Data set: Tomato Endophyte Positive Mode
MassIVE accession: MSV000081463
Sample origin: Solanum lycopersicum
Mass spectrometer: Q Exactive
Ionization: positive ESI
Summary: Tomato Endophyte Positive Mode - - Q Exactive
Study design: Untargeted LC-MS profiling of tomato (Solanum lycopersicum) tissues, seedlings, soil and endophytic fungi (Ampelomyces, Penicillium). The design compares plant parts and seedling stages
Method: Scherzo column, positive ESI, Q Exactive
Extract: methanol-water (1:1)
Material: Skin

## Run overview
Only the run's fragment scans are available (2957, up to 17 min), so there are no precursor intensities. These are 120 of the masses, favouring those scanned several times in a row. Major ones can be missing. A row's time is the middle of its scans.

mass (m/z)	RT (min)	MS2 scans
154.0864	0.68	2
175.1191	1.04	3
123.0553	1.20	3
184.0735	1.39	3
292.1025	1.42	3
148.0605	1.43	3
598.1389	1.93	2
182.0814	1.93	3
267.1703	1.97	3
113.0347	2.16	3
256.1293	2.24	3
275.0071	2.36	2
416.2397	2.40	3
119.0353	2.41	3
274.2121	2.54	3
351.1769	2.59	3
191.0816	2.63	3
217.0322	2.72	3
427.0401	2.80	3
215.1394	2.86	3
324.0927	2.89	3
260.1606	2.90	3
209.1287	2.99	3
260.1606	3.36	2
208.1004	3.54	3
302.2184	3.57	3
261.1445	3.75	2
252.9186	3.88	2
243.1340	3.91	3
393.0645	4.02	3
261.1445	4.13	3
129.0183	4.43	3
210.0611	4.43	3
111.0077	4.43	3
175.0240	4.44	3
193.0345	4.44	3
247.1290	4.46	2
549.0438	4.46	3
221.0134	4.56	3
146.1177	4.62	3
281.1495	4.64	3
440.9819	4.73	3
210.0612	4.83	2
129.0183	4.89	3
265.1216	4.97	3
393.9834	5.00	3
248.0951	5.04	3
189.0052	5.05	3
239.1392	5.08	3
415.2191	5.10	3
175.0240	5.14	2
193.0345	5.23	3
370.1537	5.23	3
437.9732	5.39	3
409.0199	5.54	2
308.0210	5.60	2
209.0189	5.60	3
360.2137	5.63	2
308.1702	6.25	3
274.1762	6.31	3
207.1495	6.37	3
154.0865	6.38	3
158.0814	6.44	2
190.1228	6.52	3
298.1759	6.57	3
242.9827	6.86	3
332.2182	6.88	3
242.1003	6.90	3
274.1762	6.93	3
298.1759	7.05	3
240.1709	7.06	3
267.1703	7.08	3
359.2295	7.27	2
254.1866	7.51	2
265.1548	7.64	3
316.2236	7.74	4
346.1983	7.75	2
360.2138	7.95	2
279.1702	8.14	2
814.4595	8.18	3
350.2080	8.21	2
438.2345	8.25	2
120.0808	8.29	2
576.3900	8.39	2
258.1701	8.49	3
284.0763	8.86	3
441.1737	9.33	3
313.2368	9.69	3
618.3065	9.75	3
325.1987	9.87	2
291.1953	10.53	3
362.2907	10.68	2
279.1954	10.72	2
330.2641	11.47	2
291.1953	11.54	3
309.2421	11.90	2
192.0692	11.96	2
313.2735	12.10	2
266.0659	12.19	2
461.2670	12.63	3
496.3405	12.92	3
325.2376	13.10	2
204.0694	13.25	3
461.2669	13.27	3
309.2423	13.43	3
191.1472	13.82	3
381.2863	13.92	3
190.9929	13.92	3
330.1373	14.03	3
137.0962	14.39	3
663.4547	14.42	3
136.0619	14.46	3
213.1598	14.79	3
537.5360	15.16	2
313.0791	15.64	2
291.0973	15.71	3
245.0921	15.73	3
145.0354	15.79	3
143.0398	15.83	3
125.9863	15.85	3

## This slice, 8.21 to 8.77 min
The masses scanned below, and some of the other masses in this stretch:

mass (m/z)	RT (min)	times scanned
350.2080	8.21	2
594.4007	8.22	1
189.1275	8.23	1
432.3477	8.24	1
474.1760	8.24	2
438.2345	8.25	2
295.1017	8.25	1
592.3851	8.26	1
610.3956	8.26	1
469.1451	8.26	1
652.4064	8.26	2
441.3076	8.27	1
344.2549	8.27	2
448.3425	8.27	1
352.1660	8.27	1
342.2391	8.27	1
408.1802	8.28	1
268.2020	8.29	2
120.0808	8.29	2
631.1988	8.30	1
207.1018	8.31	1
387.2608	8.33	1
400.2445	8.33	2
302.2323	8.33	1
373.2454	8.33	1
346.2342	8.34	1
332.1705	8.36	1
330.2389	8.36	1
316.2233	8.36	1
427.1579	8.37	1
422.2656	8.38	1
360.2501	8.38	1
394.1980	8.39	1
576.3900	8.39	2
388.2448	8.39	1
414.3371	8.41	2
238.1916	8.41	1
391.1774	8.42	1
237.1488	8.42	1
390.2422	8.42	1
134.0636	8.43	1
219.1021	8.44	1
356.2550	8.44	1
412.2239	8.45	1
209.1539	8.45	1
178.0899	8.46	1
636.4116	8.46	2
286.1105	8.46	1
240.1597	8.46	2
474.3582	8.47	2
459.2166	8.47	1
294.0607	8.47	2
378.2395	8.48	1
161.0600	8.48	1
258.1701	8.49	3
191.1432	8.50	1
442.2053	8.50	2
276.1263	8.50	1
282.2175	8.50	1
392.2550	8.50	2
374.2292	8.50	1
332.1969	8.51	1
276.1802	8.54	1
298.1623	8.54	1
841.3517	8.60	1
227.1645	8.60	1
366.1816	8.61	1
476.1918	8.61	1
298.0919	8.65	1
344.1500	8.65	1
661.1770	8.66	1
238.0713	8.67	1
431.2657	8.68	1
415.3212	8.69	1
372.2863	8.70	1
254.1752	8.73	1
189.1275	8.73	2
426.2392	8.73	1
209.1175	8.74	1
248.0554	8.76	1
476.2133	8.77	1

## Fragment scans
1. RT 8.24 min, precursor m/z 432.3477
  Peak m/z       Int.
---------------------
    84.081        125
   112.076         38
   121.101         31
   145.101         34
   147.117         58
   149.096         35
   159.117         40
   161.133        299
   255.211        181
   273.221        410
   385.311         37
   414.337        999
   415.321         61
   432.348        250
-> Likely formula C27H45NO3 ([M+H]+, ion C27H46NO3+). Estimated probability 0.98. Likely class: Steroids and steroid derivatives.
Ranked candidates for C27H45NO3 [M+H]+: CC1CNC2(OC3CC4C5CCC6CC(O)CCC6(C)C5CCC4(C)C3C2C)C(O)C1, p=10% | something else, p=90%
Fragment ions: 84.081 = C5H10N+ | 147.117 = C11H15+ | 159.117 = C12H15+ | 161.133 = C12H17+ | 255.211 = C19H27+ | 273.221 = C19H29O+ | 414.337 = C27H44NO2+ (loss of H2O) | 415.321 = C27H43O3+ (loss of NH3) | 432.348 = C27H46NO3+ precursor

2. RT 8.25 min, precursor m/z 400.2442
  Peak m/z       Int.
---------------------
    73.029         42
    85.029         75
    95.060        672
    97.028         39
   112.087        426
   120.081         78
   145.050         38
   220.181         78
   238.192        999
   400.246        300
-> Likely formula C19H33N3O6 ([M+H]+, ion C19H34N3O6+). Estimated probability 0.91.
Ranked candidates for C19H33N3O6 [M+H]+: CCCCCCCC(=O)NCCc1cncn1C1OC(CO)C(O)C(O)C1O (in silico), p=18% | something else, p=82%
Fragment ions: 73.029 = C3H5O2+ | 85.029 = C4H5O2+ | 95.060 = C5H7N2+ | 112.087 = C5H10N3+ | 120.081 = C8H10N+ | 220.181 = C13H22N3+ | 238.192 = C13H24N3O+ | 400.246 = C19H34N3O6+ precursor

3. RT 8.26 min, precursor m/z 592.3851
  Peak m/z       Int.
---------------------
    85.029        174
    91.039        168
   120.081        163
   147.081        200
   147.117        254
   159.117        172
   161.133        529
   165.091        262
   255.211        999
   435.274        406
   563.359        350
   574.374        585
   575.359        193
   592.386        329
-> The ion is C33H54NO8+. Estimated probability 0.99. Likely class: Steroids and steroid derivatives.
Fragment ions: 85.029 = C4H5O2+ | 91.039 = C3H7O3+ | 120.081 = C8H10N+ | 147.081 = C10H11O+ | 147.117 = C11H15+ | 159.117 = C12H15+ | 161.133 = C12H17+ | 165.091 = C10H13O2+ | 255.211 = C19H27+ | 435.274 = C25H39O6+ | 563.359 = C32H51O8+ (loss of CH3N) | 574.374 = C33H52NO7+ (loss of H2O) | 575.359 = C33H51O8+ (loss of NH3) | 592.386 = C33H54NO8+ precursor

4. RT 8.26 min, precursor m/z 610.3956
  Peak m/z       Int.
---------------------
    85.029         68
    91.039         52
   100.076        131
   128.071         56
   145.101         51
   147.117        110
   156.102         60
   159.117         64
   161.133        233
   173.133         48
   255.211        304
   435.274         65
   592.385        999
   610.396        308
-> Likely formula C33H55NO9 ([M+H]+, ion C33H56NO9+). Estimated probability 0.99. Likely class: Steroids and steroid derivatives.
Ranked candidates for C33H55NO9 [M+H]+: CC1C2C(CC3C4CCC5CC(OC6OC(CO)C(O)C(O)C6O)CCC5(C)C4CCC32C)OC12NCC(CO)CC2O (in silico), p=14% | something else, p=86%
Fragment ions: 85.029 = C4H5O2+ | 91.039 = C3H7O3+ | 100.076 = C5H10NO+ | 128.071 = C6H10NO2+ | 145.101 = C11H13+ | 147.117 = C11H15+ | 156.102 = C8H14NO2+ | 159.117 = C12H15+ | 161.133 = C12H17+ | 173.133 = C13H17+ | 255.211 = C19H27+ | 435.274 = C25H39O6+ | 592.385 = C33H54NO8+ (loss of H2O) | 610.396 = C33H56NO9+ precursor

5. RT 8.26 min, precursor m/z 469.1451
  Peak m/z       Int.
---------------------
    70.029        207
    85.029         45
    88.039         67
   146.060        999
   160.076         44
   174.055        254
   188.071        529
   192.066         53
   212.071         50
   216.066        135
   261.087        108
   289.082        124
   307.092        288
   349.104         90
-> Likely formula C20H24N2O11 ([M+H]+, ion C20H25N2O11+). Estimated probability 1.00.
Ranked candidates for C20H24N2O11 [M+H]+: O=C(O)CC(NC(=O)CC1C(=O)N(C2OC(CO)C(O)C(O)C2O)c2ccccc21)C(=O)O, p=19% | something else, p=81%
Fragment ions: 70.029 = C3H4NO+ | 85.029 = C4H5O2+ | 88.039 = C3H6NO2+ | 146.060 = C9H8NO+ | 160.076 = C10H10NO+ | 174.055 = C10H8NO2+ | 188.071 = C11H10NO2+ | 192.066 = C10H10NO3+ | 212.071 = C13H10NO2+ | 216.066 = C12H10NO3+ | 261.087 = C13H13N2O4+ | 289.082 = C14H13N2O5+ | 307.092 = C14H15N2O6+ | 349.104 = C16H17N2O7+

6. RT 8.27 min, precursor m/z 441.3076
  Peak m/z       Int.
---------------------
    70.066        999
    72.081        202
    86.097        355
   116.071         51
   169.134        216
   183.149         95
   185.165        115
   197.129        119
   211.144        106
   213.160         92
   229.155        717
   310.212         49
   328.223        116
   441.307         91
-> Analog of diprotin A (CCC(C)C(N)C(=O)N1CCCC1C(=O)NC(C(=O)O)C(C)CC); mass difference +99.0684, +C5H9NO. So [M+H]+ of C22H40N4O5. Likely change: a valine-size residue added. The formula is firmer than the structure.
Fragment ions: 70.066 = C4H8N+ | 72.081 = C4H10N+ | 86.097 = C5H12N+ | 116.071 = C5H10NO2+ | 169.134 = C9H17N2O+ | 183.149 = C10H19N2O+ | 185.165 = C10H21N2O+ | 197.129 = C10H17N2O2+ | 211.144 = C11H19N2O2+ | 229.155 = C11H21N2O3+ | 310.212 = C16H28N3O3+ | 328.223 = C16H30N3O4+ | 441.307 = C22H41N4O5+ precursor

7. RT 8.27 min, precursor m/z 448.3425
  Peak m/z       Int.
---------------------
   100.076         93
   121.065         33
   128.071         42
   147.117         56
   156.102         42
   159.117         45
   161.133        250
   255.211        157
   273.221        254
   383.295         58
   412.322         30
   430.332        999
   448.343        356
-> The ion is C27H46NO4+. Estimated probability 1.00. Likely class: Steroids and steroid derivatives.
Fragment ions: 100.076 = C5H10NO+ | 128.071 = C6H10NO2+ | 147.117 = C11H15+ | 156.102 = C8H14NO2+ | 159.117 = C12H15+ | 161.133 = C12H17+ | 255.211 = C19H27+ | 273.221 = C19H29O+ | 383.295 = C26H39O2+ | 430.332 = C27H44NO3+ (loss of H2O) | 448.343 = C27H46NO4+ precursor

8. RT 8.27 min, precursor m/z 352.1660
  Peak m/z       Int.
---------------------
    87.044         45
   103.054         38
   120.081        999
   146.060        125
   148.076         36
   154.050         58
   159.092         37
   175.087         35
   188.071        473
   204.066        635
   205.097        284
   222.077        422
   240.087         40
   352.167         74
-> Tentative: H-phe-trp-oh (C20H21N3O3, [M+H]+), NC(Cc1ccccc1)C(=O)NC(Cc1c[nH]c2ccccc12)C(=O)O, or a close isomer.
Fragment ions: 103.054 = C8H7+ | 120.081 = C8H10N+ | 146.060 = C9H8NO+ | 159.092 = C10H11N2+ | 175.087 = C10H11N2O+ | 188.071 = C11H10NO2+ | 205.097 = C11H13N2O2+ | 352.167 = C20H22N3O3+ precursor

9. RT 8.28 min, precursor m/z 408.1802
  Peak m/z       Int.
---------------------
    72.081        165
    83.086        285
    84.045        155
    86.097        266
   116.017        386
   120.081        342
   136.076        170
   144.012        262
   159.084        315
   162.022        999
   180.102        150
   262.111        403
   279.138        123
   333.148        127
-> Likely formula C16H29N3O7S ([M+H]+, ion C16H30N3O7S+). Estimated probability 0.99.
Ranked candidates for C16H29N3O7S [M+H]+: CCCC(CCO)SCC(NC(=O)CCC(N)C(=O)O)C(=O)NCC(=O)O, p=21% | CCCCC(CO)SCC(NC(=O)CCC(N)C(=O)O)C(=O)NCC(=O)O (in silico), p=3% | something else, p=76%
Fragment ions: 72.081 = C4H10N+ | 83.086 = C6H11+ | 84.045 = C4H6NO+ | 86.097 = C5H12N+ | 116.017 = C4H6NOS+ | 120.081 = C8H10N+ | 136.076 = C8H10NO+ | 144.012 = C5H6NO2S+ | 159.084 = C8H15OS+ | 162.022 = C5H8NO3S+ | 180.102 = C10H14NO2+ | 262.111 = C11H20NO4S+ | 279.138 = C11H23N2O4S+ | 333.148 = C14H25N2O5S+ (loss of C2H5NO2)

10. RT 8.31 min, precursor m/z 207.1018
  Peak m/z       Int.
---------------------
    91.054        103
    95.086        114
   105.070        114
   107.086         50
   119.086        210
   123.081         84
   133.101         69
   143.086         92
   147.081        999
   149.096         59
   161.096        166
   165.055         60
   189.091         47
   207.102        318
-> The ion is C12H15O3+. Estimated probability 1.00.
Fragment ions: 91.054 = C7H7+ | 95.086 = C7H11+ | 105.070 = C8H9+ | 107.086 = C8H11+ | 119.086 = C9H11+ (loss of C3H4O3) | 123.081 = C8H11O+ (loss of C4H4O2) | 133.101 = C10H13+ (loss of C2H2O3) | 143.086 = C11H11+ (loss of CH2O2 + H2O) | 147.081 = C10H11O+ (loss of C2H4O2) | 149.096 = C10H13O+ (loss of C2H2O2) | 161.096 = C11H13O+ (loss of CH2O2) | 165.055 = C9H9O3+ (loss of C3H6) | 189.091 = C12H13O2+ (loss of H2O) | 207.102 = C12H15O3+ precursor

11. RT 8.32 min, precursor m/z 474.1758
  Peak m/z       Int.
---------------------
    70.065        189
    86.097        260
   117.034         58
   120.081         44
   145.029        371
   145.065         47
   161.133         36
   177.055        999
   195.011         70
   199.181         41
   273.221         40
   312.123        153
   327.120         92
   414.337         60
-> The ion is C24H28NO9+. Estimated probability 0.90.
Fragment ions: 70.065 = C4H8N+ | 86.097 = C5H12N+ | 117.034 = C8H5O+ | 120.081 = C8H10N+ | 145.029 = C9H5O2+ | 145.065 = C10H9O+ | 177.055 = C10H9O3+ | 312.123 = C18H18NO4+

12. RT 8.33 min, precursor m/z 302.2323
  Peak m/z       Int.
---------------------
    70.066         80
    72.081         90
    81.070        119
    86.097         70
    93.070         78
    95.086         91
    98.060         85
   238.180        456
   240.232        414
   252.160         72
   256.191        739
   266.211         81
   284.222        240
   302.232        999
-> Tentative composition C16H32NO4+. This spectrum alone may not be enough to confirm it. Estimated probability 0.54.
Fragment ions: 70.066 = C4H8N+ | 72.081 = C4H10N+ | 81.070 = C6H9+ | 86.097 = C5H12N+ | 93.070 = C7H9+ | 95.086 = C7H11+ | 98.060 = C5H8NO+ | 238.180 = C14H24NO2+ | 240.232 = C15H30NO+ (loss of CH2O3) | 256.191 = C14H26NO3+ (loss of C2H6O) | 266.211 = C16H28NO2+ (loss of 2 H2O) | 284.222 = C16H30NO3+ (loss of H2O) | 302.232 = C16H32NO4+ precursor

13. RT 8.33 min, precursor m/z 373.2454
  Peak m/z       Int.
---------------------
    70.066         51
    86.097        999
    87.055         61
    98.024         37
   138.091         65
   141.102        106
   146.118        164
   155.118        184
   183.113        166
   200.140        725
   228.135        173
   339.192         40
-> Likely formula C17H32N4O5 ([M+H]+, ion C17H33N4O5+). Estimated probability 1.00. Likely class: Polypeptides.
Fragment ions: 70.066 = C4H8N+ | 86.097 = C5H12N+ | 87.055 = C3H7N2O+ | 138.091 = C8H12NO+ | 141.102 = C7H13N2O+ | 146.118 = C7H16NO2+ | 155.118 = C8H15N2O+ | 183.113 = C9H15N2O2+ | 200.140 = C9H18N3O2+ | 228.135 = C10H18N3O3+

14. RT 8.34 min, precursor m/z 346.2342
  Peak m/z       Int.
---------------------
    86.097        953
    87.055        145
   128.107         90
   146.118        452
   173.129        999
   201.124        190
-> Likely formula C16H31N3O5 ([M+H]+, ion C16H32N3O5+). Estimated probability 0.99.
Fragment ions: 86.097 = C5H12N+ | 87.055 = C3H7N2O+ | 128.107 = C7H14NO+ | 146.118 = C7H16NO2+ | 173.129 = C8H17N2O2+ | 201.124 = C9H17N2O3+

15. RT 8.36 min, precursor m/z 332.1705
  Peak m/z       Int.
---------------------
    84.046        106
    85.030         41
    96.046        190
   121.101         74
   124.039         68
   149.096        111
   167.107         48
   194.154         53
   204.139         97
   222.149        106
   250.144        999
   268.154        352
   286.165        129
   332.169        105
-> Likely formula C15H25NO7 ([M+H]+, ion C15H26NO7+). Estimated probability 0.98. Likely class: Carboxylic acids and derivatives.
Ranked candidates for C15H25NO7 [M+H]+: O=C(O)CCCCCCCC(=O)CNC(CCC(=O)O)C(=O)O (in silico), p=12% | something else, p=88%
Fragment ions: 121.101 = C9H13+ | 124.039 = C6H6NO2+ | 149.096 = C10H13O+ | 167.107 = C10H15O2+ | 194.154 = C12H20NO+ | 204.139 = C13H18NO+ | 222.149 = C13H20NO2+ | 250.144 = C14H20NO3+ | 268.154 = C14H22NO4+ (loss of CH2O2 + H2O) | 286.165 = C14H24NO5+ (loss of CH2O2) | 332.169 = C15H26NO7+ precursor

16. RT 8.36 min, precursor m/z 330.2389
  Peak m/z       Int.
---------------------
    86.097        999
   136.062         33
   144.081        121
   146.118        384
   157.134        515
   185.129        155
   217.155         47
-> Likely formula C16H31N3O4 ([M+H]+, ion C16H32N3O4+). Estimated probability 0.98. Likely class: Polypeptides.
Fragment ions: 86.097 = C5H12N+ | 144.081 = C10H10N+ | 146.118 = C7H16NO2+ | 157.134 = C8H17N2O+ | 185.129 = C9H17N2O2+ | 217.155 = C10H21N2O3+

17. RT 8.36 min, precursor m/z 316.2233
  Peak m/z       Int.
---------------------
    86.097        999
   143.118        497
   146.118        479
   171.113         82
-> Likely formula C15H29N3O4 ([M+H]+, ion C15H30N3O4+). Estimated probability 0.99.
Fragment ions: 86.097 = C5H12N+ | 143.118 = C7H15N2O+ | 146.118 = C7H16NO2+ | 171.113 = C8H15N2O2+

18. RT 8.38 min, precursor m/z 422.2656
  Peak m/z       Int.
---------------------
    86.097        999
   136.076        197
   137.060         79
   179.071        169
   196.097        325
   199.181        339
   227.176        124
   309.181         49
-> Likely formula C22H35N3O5 ([M+H]+, ion C22H36N3O5+). Estimated probability 1.00. Likely class: Polypeptides.
Fragment ions: 86.097 = C5H12N+ | 136.076 = C8H10NO+ | 137.060 = C8H9O2+ | 179.071 = C10H11O3+ | 196.097 = C10H14NO3+ | 199.181 = C11H23N2O+ | 227.176 = C12H23N2O2+ | 309.181 = C16H25N2O4+

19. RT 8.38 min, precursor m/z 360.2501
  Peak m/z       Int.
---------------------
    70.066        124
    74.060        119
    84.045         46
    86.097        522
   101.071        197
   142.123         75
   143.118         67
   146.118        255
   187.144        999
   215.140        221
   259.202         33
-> Likely formula C17H33N3O5 ([M+H]+, ion C17H34N3O5+). Estimated probability 0.99. Likely class: Polypeptides.
Fragment ions: 70.066 = C4H8N+ | 74.060 = C3H8NO+ | 84.045 = C4H6NO+ | 86.097 = C5H12N+ | 101.071 = C4H9N2O+ | 142.123 = C8H16NO+ | 143.118 = C7H15N2O+ | 146.118 = C7H16NO2+ | 187.144 = C9H19N2O2+ | 215.140 = C10H19N2O3+

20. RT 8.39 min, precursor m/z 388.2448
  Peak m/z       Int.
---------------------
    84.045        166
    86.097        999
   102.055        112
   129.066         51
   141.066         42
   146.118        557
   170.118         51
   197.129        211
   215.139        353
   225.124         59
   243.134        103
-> Likely formula C18H33N3O6 ([M+H]+, ion C18H34N3O6+). Estimated probability 1.00. Likely class: Polypeptides.
Fragment ions: 84.045 = C4H6NO+ | 86.097 = C5H12N+ | 102.055 = C4H8NO2+ | 129.066 = C5H9N2O2+ | 141.066 = C6H9N2O2+ | 146.118 = C7H16NO2+ | 170.118 = C9H16NO2+ | 197.129 = C10H17N2O2+ | 215.139 = C10H19N2O3+ | 225.124 = C11H17N2O3+ | 243.134 = C11H19N2O4+

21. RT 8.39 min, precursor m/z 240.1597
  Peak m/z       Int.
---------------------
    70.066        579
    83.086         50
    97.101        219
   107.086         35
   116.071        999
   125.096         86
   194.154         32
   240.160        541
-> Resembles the [M+H-H2O]+ spectrum of 3-hydroxylauroyl proline (CCCCCCCCCC(O)CC(=O)N1CCCC1C(=O)O, m/z 296.2220); the precursor differs by -C4H8. That gives C13H22NO3+. The link is tentative.
Fragment ions: 70.066 = C4H8N+ | 83.086 = C6H11+ | 97.101 = C7H13+ | 107.086 = C8H11+ | 116.071 = C5H10NO2+ | 125.096 = C8H13O+ | 194.154 = C12H20NO+ (loss of CH2O2) | 240.160 = C13H22NO3+ precursor

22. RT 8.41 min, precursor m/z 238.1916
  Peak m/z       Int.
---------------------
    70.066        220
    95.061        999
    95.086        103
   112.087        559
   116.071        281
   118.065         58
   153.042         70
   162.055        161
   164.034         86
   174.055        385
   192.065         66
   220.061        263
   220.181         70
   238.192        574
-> Likely formula C13H23N3O ([M+H]+, ion C13H24N3O+). Estimated probability 0.96. Likely class: Fatty Acyls.
Ranked candidates for C13H23N3O [M+H]+: N-[2-(1H-imidazol-5-yl)ethyl]octanamide, CCCCCCCC(=O)NCCc1cnc[nH]1, p=15% | something else, p=85%
Fragment ions: 70.066 = C4H8N+ | 95.061 = C5H7N2+ | 95.086 = C7H11+ | 112.087 = C5H10N3+ | 118.065 = C8H8N+ | 220.181 = C13H22N3+ (loss of H2O) | 238.192 = C13H24N3O+ precursor

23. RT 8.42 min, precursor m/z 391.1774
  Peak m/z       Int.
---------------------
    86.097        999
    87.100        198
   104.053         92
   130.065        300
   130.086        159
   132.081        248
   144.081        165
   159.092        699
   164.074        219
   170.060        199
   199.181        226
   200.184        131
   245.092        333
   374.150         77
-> Formula C22H22N4O3, ion [M+H]+. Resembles H-trp-trp-oh (NC(Cc1c[nH]c2ccccc12)C(=O)NC(Cc1c[nH]c2ccccc12)C(=O)O) but not peak for peak; possibly an isomer.
Fragment ions: 86.097 = C5H12N+ | 130.065 = C9H8N+ | 130.086 = C6H12NO2+ | 132.081 = C9H10N+ | 144.081 = C10H10N+ | 159.092 = C10H11N2+ | 170.060 = C11H8NO+ | 245.092 = C13H13N2O3+ | 374.150 = C22H20N3O3+ (loss of NH3)

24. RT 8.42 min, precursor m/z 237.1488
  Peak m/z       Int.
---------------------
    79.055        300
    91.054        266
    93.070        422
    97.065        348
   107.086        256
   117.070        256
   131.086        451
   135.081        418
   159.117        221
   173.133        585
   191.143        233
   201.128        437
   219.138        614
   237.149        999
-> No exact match. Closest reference: 8-[3-oxo-2-[(E)-pent-2-enyl]cyclopenten-1-yl]octanoic acid, CCC=CCC1=C(CCCCCCCC(=O)O)CCC1=O ([M+H]+ 293.2111), shifted by -56.0626 (-C4H8). So [M+H]+ of C14H20O3. Treat the relationship as a lead only.
Fragment ions: 79.055 = C6H7+ | 91.054 = C7H7+ | 93.070 = C7H9+ | 97.065 = C6H9O+ | 107.086 = C8H11+ | 117.070 = C9H9+ | 131.086 = C10H11+ | 135.081 = C9H11O+ | 159.117 = C12H15+ (loss of C2H6O3) | 173.133 = C13H17+ (loss of CH2O2 + H2O) | 191.143 = C13H19O+ (loss of CH2O2) | 201.128 = C14H17O+ (loss of 2 H2O) | 219.138 = C14H19O2+ (loss of H2O) | 237.149 = C14H21O3+ precursor

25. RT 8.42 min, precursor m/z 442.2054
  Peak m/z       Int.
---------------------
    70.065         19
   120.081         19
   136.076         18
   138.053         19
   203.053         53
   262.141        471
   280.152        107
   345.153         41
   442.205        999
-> Likely formula C19H33NO9 ([M+Na]+, ion C19H33NNaO9+). Estimated probability 0.99.
Fragment ions: 70.065 = C4H8N+ | 120.081 = C8H10N+ | 203.053 = C6H12NaO6+ | 262.141 = C13H21NNaO3+ | 280.152 = C13H23NNaO4+ | 345.153 = C14H26NaO8+ (loss of C5H7NO) | 442.205 = C19H33NNaO9+ precursor

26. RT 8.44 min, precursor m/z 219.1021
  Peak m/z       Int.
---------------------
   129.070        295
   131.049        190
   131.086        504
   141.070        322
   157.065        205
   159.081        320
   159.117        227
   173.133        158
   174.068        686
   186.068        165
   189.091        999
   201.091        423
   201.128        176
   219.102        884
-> The ion is C13H15O3+. Estimated probability 1.00.
Fragment ions: 129.070 = C10H9+ (loss of C3H6O3) | 131.049 = C9H7O+ (loss of C4H8O2) | 131.086 = C10H11+ (loss of C3H4O3) | 141.070 = C11H9+ (loss of C2H6O3) | 157.065 = C11H9O+ (loss of C2H6O2) | 159.081 = C11H11O+ (loss of C2H4O2) | 174.068 = C11H10O2+• | 186.068 = C12H10O2+• | 189.091 = C12H13O2+ (loss of CH2O) | 201.091 = C13H13O2+ (loss of H2O) | 219.102 = C13H15O3+ precursor

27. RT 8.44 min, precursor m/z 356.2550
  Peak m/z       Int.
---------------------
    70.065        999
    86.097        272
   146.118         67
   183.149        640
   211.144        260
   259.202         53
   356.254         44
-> Likely formula C18H33N3O4 ([M+H]+, ion C18H34N3O4+). Estimated probability 1.00.
Ranked candidates for C18H33N3O4 [M+H]+: CCC(C)C(NC(=O)C1CCCN1)C(=O)NC(CC(C)C)C(=O)OC (in silico), p=5% | COC(=O)C(CC(C)C)NC(=O)C(CC(C)C)NC(=O)C1CCCN1 (in silico), p=3% | CCC(C)C(NC(=O)C1CCCN1)C(=O)NC(C(=O)OC)C(C)CC (in silico), p=3% | something else, p=89%
Fragment ions: 70.065 = C4H8N+ | 86.097 = C5H12N+ | 146.118 = C7H16NO2+ | 183.149 = C10H19N2O+ | 211.144 = C11H19N2O2+ | 259.202 = C13H27N2O3+ (loss of C5H7NO) | 356.254 = C18H34N3O4+ precursor

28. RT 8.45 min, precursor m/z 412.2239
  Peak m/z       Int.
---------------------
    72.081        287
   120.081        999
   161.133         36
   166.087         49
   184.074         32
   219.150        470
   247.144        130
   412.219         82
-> Likely formula C23H29N3O4 ([M+H]+, ion C23H30N3O4+). Estimated probability 0.99.
Fragment ions: 72.081 = C4H10N+ | 120.081 = C8H10N+ | 166.087 = C9H12NO2+ | 219.150 = C13H19N2O+ | 247.144 = C14H19N2O2+

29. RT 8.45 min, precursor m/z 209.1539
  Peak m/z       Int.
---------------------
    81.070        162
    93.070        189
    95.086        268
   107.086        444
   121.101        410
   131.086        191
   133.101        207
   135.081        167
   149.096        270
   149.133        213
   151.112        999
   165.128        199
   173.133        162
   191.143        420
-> The ion is C13H21O2+. Estimated probability 1.00.
Fragment ions: 81.070 = C6H9+ | 93.070 = C7H9+ | 95.086 = C7H11+ | 107.086 = C8H11+ | 121.101 = C9H13+ (loss of C4H8O2) | 131.086 = C10H11+ | 133.101 = C10H13+ (loss of C3H8O2) | 135.081 = C9H11O+ (loss of C4H10O) | 149.096 = C10H13O+ (loss of C3H8O) | 149.133 = C11H17+ (loss of C2H4O2) | 151.112 = C10H15O+ (loss of C3H6O) | 165.128 = C11H17O+ (loss of C2H4O) | 173.133 = C13H17+ (loss of 2 H2O) | 191.143 = C13H19O+ (loss of H2O)

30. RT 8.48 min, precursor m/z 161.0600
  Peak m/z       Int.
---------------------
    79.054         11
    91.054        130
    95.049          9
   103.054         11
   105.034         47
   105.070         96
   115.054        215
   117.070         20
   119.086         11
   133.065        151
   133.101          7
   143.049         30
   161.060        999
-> The ion is C10H9O2+. May be an in-source fragment. Estimated probability 1.00.
Fragment ions: 79.054 = C6H7+ (loss of C4H2O2) | 91.054 = C7H7+ (loss of C3H2O2) | 95.049 = C6H7O+ (loss of C4H2O) | 103.054 = C8H7+ (loss of C2H2O2) | 105.034 = C7H5O+ (loss of C3H4O) | 105.070 = C8H9+ (loss of C2O2) | 115.054 = C9H7+ (loss of CH2O2) | 117.070 = C9H9+ (loss of CO2) | 133.065 = C9H9O+ (loss of CO) | 143.049 = C10H7O+ (loss of H2O) | 161.060 = C10H9O2+ precursor

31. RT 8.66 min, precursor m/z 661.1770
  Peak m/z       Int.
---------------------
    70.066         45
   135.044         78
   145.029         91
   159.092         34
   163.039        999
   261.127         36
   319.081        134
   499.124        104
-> Likely formula C31H32O16 ([M+H]+, ion C31H33O16+). Estimated probability 0.79.
Fragment ions: 135.044 = C8H7O2+ | 145.029 = C9H5O2+ | 163.039 = C9H7O3+ | 319.081 = C16H15O7+ | 499.124 = C25H23O11+

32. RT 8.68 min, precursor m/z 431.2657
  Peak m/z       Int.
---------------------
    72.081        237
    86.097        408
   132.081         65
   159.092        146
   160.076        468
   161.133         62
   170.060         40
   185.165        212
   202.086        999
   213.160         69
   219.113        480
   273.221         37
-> Likely formula C23H34N4O4 ([M+H]+, ion C23H35N4O4+). Estimated probability 0.98. Likely class: Carboxylic acids and derivatives.
Ranked candidates for C23H34N4O4 [M+H]+: COC(=O)C(Cc1c[nH]c2ccccc12)NC(=O)C(CC(C)C)NC(=O)C(N)C(C)C, p=23% | COC(=O)C(Cc1c[nH]c2ccccc12)NC(=O)C(NC(=O)C(N)CC(C)C)C(C)C (in silico), p=9% | something else, p=68%
Fragment ions: 72.081 = C4H10N+ | 86.097 = C5H12N+ | 132.081 = C9H10N+ | 159.092 = C10H11N2+ | 160.076 = C10H10NO+ | 161.133 = C12H17+ | 185.165 = C10H21N2O+ | 202.086 = C12H12NO2+ | 213.160 = C11H21N2O2+ | 219.113 = C12H15N2O2+

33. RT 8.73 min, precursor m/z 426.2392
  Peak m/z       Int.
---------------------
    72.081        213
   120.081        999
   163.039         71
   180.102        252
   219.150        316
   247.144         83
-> Likely formula C24H31N3O4 ([M+H]+, ion C24H32N3O4+). Estimated probability 0.99. Likely class: Polypeptides.
Ranked candidates for C24H31N3O4 [M+H]+: COC(=O)C(Cc1ccccc1)NC(=O)C(NC(=O)C(N)Cc1ccccc1)C(C)C (in silico), p=15% | something else, p=85%
Fragment ions: 72.081 = C4H10N+ | 120.081 = C8H10N+ | 163.039 = C9H7O3+ | 180.102 = C10H14NO2+ | 219.150 = C13H19N2O+ | 247.144 = C14H19N2O2+

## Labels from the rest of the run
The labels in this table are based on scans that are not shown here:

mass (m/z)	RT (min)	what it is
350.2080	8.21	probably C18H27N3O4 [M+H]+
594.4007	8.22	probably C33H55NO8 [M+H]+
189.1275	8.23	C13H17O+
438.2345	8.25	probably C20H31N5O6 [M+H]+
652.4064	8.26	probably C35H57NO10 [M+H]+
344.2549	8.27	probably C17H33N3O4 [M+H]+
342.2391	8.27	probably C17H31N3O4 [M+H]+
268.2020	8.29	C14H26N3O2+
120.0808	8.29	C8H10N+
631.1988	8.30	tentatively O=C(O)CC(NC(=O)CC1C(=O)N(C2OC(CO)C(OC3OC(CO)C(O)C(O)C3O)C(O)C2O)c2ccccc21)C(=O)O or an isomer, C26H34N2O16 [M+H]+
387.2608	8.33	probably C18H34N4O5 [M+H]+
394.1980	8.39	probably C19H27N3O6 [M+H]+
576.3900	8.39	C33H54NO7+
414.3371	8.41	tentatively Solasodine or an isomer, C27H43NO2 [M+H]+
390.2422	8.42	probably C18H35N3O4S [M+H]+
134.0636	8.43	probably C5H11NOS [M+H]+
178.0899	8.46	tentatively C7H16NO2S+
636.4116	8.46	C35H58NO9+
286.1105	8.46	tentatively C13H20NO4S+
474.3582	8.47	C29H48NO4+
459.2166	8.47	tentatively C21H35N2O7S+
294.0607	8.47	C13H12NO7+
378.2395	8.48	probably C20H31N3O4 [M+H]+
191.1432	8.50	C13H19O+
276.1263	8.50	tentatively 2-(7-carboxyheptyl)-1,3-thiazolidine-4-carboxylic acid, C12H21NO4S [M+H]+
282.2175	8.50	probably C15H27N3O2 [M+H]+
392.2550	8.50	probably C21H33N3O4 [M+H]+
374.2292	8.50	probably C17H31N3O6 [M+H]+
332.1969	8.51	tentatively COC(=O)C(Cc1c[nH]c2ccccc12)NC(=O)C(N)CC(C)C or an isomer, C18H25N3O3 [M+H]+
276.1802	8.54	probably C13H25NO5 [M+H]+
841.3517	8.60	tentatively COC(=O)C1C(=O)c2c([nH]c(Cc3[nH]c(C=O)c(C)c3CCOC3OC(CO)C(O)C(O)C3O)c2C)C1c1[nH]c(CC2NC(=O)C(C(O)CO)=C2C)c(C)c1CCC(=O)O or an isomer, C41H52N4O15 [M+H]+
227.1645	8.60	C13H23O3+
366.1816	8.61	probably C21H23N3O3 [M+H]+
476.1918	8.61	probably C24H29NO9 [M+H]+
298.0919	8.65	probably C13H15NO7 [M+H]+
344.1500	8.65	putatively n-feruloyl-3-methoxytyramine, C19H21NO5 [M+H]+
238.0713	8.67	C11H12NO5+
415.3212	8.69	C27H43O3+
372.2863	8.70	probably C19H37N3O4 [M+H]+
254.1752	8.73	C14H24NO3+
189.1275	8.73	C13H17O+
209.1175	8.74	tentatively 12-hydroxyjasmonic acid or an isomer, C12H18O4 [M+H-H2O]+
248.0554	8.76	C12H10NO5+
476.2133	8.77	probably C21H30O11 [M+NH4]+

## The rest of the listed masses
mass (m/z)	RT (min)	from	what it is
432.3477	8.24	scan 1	probably C27H45NO3 [M+H]+
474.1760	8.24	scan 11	C24H28NO9+
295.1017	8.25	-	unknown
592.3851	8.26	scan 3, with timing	probably [M+H-H2O]+ of the molecule that gives 610.3956 (C33H55NO9)
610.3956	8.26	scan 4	probably C33H55NO9 [M+H]+
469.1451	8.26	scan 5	probably C20H24N2O11 [M+H]+
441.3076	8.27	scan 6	probably C22H40N4O5 [M+H]+
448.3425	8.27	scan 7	C27H46NO4+
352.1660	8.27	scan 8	tentatively H-phe-trp-oh or an isomer, C20H21N3O3 [M+H]+
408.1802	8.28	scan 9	probably C16H29N3O7S [M+H]+
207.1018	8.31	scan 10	C12H15O3+
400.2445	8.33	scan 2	probably C19H33N3O6 [M+H]+
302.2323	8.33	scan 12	tentatively C16H32NO4+
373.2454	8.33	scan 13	probably C17H32N4O5 [M+H]+
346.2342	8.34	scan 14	probably C16H31N3O5 [M+H]+
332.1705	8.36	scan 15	probably C15H25NO7 [M+H]+
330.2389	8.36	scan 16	probably C16H31N3O4 [M+H]+
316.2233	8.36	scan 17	probably C15H29N3O4 [M+H]+
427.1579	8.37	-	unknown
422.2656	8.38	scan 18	probably C22H35N3O5 [M+H]+
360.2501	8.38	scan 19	probably C17H33N3O5 [M+H]+
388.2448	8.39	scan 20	probably C18H33N3O6 [M+H]+
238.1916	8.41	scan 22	probably C13H23N3O [M+H]+
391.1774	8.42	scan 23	tentatively H-trp-trp-oh or an isomer, C22H22N4O3 [M+H]+
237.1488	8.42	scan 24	probably C14H20O3 [M+H]+
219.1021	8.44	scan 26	C13H15O3+
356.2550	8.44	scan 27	probably C18H33N3O4 [M+H]+
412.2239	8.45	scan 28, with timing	probably C23H29N3O4 [M+H]+, though it may just be [M+Na]+ of the molecule that gives 390.2422 (C18H35N3O4S)
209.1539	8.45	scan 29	C13H21O2+
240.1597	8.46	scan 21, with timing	probably [M+H-2H2O]+ of the molecule that gives 276.1802 (C13H25NO5)
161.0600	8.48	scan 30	C10H9O2+
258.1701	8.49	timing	probably [M+H-H2O]+ of the molecule that gives 276.1802 (C13H25NO5)
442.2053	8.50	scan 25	probably C19H33NO9 [M+Na]+
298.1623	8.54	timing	probably [M+Na]+ of the molecule that gives 276.1802 (C13H25NO5)
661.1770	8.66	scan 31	probably C31H32O16 [M+H]+
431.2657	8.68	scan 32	probably C23H34N4O4 [M+H]+
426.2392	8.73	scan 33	probably C24H31N3O4 [M+H]+

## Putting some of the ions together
- At 8.26 min, 2 masses probably come from one molecule, C33H55NO9: 610.3956 [M+H]+ and 592.3851 [M+H-H2O]+.
- At 8.54 min, 4 masses probably come from one molecule, C13H25NO5: 276.1802 [M+H]+, 298.1623 [M+Na]+, 258.1701 [M+H-H2O]+ and 240.1597 [M+H-2H2O]+.